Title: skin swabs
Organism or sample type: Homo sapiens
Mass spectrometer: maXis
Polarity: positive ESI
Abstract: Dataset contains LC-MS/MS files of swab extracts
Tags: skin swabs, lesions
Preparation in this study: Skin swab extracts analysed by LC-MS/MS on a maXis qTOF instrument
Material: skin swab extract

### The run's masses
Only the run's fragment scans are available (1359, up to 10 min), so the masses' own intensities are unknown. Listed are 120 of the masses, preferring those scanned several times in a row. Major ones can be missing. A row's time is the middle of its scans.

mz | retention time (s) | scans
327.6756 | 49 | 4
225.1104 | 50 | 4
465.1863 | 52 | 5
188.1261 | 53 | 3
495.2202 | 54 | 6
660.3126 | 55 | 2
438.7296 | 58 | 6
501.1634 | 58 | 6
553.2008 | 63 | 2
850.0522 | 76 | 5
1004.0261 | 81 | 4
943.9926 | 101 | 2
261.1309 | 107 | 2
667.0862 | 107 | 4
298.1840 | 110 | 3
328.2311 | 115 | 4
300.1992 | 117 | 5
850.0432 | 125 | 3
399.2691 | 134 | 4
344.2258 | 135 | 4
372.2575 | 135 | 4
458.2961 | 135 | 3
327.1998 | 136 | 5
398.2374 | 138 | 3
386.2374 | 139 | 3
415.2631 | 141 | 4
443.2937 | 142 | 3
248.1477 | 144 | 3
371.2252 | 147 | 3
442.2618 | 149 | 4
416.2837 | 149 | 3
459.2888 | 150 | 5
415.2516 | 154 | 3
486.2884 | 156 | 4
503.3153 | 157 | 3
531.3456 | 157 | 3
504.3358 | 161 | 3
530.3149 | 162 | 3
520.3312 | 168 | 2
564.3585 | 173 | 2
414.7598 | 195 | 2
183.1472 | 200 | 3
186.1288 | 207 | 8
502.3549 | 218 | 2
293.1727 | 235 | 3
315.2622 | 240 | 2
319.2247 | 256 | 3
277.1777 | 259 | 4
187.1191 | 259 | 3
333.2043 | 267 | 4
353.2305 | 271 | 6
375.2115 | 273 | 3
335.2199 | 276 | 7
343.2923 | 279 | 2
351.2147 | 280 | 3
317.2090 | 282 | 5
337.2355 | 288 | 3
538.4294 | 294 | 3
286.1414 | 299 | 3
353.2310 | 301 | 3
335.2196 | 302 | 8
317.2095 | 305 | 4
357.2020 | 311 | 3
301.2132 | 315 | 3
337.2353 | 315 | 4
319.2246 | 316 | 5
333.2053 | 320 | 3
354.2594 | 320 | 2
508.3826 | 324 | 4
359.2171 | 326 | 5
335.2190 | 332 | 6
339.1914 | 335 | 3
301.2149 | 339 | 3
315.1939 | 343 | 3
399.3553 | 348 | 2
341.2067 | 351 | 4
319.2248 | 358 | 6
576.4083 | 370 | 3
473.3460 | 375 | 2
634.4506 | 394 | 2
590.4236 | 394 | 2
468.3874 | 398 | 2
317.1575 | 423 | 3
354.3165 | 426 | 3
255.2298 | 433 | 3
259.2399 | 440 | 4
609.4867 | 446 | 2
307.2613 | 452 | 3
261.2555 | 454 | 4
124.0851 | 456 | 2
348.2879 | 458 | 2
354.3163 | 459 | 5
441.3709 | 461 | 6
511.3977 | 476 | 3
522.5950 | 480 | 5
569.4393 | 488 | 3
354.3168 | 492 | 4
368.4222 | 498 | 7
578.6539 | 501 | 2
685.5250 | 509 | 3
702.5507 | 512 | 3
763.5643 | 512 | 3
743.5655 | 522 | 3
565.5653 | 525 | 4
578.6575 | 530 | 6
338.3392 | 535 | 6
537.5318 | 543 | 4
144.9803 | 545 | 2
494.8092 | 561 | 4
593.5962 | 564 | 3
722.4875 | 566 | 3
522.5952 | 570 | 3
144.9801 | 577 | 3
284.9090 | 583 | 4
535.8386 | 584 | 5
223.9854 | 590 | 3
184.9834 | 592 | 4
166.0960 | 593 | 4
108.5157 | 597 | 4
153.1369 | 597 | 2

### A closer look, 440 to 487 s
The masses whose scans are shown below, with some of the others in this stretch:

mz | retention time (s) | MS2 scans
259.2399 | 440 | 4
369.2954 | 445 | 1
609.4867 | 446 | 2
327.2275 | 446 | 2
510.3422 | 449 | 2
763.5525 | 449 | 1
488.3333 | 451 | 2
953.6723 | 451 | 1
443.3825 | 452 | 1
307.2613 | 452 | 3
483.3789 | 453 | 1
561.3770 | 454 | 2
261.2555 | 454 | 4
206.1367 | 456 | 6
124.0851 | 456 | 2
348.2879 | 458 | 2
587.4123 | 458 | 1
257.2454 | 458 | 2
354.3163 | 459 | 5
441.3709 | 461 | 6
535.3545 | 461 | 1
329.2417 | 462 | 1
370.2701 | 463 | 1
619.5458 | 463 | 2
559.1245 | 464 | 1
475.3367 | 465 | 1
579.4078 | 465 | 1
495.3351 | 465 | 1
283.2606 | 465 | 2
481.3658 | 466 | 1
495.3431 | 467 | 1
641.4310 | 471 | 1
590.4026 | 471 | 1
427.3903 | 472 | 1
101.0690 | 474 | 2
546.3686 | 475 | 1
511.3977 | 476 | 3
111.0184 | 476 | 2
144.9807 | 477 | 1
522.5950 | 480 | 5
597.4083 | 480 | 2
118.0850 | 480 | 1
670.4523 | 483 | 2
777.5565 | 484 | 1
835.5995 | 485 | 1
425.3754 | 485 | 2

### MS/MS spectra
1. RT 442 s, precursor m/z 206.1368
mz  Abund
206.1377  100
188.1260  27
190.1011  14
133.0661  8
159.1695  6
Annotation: The ion is C9H20NO4+. This scan alone may not settle the call.

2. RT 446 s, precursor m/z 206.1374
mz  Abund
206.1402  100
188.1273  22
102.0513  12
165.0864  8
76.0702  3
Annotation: Ion C9H20NO4+, likely [M+H]+ of C9H19NO4; structure open.

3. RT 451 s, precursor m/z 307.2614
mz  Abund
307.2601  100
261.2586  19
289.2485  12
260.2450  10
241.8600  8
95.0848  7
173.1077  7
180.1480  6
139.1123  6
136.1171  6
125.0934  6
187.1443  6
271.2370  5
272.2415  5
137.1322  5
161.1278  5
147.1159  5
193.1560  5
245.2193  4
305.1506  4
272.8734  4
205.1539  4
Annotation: Ion formula probably C20H35O2+.

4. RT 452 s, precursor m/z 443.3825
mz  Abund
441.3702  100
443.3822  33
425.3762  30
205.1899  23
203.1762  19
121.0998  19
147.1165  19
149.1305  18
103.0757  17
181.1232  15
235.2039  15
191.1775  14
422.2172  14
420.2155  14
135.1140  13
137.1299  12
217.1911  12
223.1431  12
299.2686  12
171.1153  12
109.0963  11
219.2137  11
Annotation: The ion is C30H51O2+. This scan alone may not settle the call.

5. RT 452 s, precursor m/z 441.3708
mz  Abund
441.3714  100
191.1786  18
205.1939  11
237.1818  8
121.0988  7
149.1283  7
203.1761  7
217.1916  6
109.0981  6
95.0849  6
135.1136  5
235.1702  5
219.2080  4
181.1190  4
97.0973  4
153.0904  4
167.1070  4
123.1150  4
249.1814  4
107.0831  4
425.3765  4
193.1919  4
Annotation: The ion is C30H49O2+. This scan alone may not settle the call. Confidence 0.98.
Fragment ions:
  m/z 441.3714 precursor
  m/z 237.1818 C15H25O2+
  m/z 235.1702 C15H23O2+
  m/z 219.2080 C16H27+
  m/z 205.1939 C15H25+
  m/z 191.1786 C14H23+
  m/z 167.1070 C10H15O2+
  m/z 153.0904 C9H13O2+
  m/z 123.1150 C9H15+
  m/z 95.0849 C7H11+

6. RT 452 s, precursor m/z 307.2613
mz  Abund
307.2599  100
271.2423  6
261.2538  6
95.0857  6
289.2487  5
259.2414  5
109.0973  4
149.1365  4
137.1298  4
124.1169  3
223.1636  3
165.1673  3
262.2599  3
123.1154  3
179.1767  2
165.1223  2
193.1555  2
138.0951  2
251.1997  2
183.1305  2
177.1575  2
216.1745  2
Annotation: The ion is C20H35O2+.

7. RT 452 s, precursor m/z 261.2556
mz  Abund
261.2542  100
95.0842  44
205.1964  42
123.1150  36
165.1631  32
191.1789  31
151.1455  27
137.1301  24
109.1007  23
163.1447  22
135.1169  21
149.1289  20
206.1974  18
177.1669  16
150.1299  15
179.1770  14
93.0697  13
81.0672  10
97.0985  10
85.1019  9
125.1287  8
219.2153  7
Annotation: The ion is C19H33+. This scan alone may not settle the call.

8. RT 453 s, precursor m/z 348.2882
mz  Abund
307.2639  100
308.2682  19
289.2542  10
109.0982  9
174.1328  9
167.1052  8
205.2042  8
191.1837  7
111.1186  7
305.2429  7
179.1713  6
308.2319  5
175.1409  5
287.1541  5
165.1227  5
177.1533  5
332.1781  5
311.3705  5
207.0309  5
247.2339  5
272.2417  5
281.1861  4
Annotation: Ion formula probably C22H38NO2+. Confidence 0.58.
Fragment ions:
  m/z 307.2639 C20H35O2+ (loss of C2H3N)
  m/z 289.2542 C20H33O+ (loss of C2H5NO)
  m/z 167.1052 C10H15O2+

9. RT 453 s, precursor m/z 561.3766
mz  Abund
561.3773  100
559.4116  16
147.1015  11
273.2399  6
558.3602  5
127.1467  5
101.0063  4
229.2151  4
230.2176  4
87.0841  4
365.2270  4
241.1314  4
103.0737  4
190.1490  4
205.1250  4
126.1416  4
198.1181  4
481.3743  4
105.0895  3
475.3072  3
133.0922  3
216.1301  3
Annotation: Low-mass fragments fit 127.1467 C9H19+, 105.0895 C5H13O2+.

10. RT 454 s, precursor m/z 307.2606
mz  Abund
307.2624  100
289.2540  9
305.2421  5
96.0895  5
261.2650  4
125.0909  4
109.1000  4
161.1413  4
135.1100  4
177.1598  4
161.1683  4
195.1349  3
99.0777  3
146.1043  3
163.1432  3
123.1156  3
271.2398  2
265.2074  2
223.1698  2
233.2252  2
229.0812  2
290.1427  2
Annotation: The ion is C20H35O2+. This scan alone may not settle the call.

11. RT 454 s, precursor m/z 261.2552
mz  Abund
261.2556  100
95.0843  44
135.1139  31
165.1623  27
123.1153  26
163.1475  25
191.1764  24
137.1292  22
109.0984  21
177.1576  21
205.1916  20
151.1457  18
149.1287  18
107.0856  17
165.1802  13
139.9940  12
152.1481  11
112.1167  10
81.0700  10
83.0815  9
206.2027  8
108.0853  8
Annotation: The ion is C19H33+. This scan alone may not settle the call.

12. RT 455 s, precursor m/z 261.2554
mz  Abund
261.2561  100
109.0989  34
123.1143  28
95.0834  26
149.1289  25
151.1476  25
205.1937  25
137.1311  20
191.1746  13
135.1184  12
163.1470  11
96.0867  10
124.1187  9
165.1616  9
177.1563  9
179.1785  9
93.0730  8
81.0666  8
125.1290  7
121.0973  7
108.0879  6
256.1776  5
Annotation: The ion is C19H33+. This scan alone may not settle the call.

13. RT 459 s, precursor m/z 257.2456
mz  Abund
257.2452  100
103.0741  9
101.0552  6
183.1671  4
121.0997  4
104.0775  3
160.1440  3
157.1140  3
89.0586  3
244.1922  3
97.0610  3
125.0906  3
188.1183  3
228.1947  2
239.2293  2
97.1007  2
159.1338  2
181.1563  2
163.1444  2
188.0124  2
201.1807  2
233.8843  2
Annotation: The ion is C16H33O2+. This scan alone may not settle the call.

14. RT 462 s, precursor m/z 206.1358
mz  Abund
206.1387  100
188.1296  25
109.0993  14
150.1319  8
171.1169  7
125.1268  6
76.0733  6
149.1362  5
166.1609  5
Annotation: Tentatively Dexpanthenol, CC(C)(CO)C(O)C(=O)NCCCO (C9H19NO4, [M+H]+). This scan alone may not settle the call. Confidence 0.69.
Fragment ions:
  m/z 206.1387 precursor
  m/z 188.1296 C9H18NO3+ (loss of H2O)
  m/z 109.0993 C8H13+
Candidates for C9H19NO4 [M+H]+, with the chance of each:
  69% Dexpanthenol, CC(C)(CO)C(O)C(=O)NCCCO
  4% 2,4-dihydroxy-N-(3-hydroxypropyl)-2,3-dimethylbutanamide, CC(CO)C(C)(O)C(=O)NCCCO
  3% CC(O)CNC(=O)C(O)C(C)(C)CO (in silico)
  24% none of these

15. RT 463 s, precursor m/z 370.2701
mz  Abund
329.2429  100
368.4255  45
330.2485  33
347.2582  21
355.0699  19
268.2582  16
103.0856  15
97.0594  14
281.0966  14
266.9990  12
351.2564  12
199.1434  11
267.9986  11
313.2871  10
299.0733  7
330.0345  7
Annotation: Ion formula probably C22H37NNaO2+. Another ion of the same compound would help confirm this. Some main peaks are unassigned, so the spectrum may be mixed.

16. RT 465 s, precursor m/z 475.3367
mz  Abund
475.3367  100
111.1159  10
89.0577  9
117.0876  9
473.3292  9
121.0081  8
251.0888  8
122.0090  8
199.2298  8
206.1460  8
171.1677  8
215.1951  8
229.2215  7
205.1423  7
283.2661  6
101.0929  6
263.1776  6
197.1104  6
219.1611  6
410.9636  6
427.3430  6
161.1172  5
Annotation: The ion is C27H48NaO5+. Another ion of the same compound would help confirm this.

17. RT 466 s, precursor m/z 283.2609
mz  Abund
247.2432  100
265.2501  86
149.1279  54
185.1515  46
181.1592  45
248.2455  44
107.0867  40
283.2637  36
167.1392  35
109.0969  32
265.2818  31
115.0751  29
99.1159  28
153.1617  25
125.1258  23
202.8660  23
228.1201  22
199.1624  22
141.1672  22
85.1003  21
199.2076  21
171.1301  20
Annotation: Ion formula probably C18H35O2+. Some main peaks are unassigned, so the spectrum may be mixed.

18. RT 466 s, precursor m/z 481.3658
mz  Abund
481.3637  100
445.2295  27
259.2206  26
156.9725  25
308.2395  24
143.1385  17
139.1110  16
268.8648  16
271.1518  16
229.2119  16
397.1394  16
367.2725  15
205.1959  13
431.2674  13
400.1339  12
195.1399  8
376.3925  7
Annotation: Ion formula probably C30H50NaO3+. Another ion of the same compound would help confirm this. Some main peaks are unassigned, so the spectrum may be mixed.

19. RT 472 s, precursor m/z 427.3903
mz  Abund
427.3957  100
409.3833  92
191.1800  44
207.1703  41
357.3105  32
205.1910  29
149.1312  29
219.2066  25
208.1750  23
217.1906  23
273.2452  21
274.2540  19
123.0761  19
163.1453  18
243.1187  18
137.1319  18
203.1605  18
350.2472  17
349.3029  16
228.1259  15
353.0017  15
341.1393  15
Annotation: Ion formula probably C30H51O+. Some main peaks are unassigned, so the spectrum may be mixed.

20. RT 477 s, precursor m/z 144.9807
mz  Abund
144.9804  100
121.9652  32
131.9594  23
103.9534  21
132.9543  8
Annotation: Reads as inorganic or metal-containing ion. Confidence 0.80.

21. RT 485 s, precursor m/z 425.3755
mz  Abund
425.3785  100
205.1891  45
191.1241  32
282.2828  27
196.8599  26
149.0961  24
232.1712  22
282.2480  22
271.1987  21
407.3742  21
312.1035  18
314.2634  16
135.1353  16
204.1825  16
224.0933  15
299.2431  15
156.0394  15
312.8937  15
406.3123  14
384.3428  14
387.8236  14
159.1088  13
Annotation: Ion formula probably C30H49O+. This scan alone may not settle the call. Some main peaks are unassigned, so the spectrum may be mixed.

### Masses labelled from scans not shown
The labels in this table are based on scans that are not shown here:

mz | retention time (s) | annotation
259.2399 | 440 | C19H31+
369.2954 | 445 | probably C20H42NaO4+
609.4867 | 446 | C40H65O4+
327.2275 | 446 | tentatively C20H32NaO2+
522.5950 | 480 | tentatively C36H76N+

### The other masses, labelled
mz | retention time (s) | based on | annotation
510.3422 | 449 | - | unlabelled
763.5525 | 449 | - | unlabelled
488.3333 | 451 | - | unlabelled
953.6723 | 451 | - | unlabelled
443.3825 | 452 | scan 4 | probably C30H51O2+
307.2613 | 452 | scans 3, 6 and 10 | tentatively C20H35O2+
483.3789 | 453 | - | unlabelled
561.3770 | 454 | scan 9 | unlabelled
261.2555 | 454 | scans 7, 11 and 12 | probably C19H33+
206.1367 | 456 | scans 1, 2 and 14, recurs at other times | tentatively Dexpanthenol, C9H19NO4 [M+H]+ (perhaps background, or a peak's tail)
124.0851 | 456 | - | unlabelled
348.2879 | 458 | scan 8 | tentatively C22H38NO2+
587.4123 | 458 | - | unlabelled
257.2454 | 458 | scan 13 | probably C16H33O2+
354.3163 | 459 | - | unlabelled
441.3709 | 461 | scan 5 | probably C30H49O2+
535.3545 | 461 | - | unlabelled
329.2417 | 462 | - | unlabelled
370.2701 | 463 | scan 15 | tentatively C22H37NNaO2+ (the spectrum may be mixed)
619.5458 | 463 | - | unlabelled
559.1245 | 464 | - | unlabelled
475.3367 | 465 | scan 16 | probably C27H48NaO5+
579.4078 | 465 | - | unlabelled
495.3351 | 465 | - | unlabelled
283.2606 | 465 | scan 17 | tentatively C18H35O2+ (the spectrum may be mixed)
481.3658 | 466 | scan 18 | tentatively C30H50NaO3+ (the spectrum may be mixed)
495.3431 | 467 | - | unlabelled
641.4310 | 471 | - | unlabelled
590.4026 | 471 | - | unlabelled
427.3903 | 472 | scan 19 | tentatively C30H51O+ (the spectrum may be mixed)
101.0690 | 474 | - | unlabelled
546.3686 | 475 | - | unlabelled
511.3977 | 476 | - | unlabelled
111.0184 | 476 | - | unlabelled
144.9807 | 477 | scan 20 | probably an inorganic or metal-containing ion
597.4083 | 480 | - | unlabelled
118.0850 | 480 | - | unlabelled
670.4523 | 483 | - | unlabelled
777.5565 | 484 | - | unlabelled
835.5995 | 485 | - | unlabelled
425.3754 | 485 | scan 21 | tentatively C30H49O+ (the spectrum may be mixed)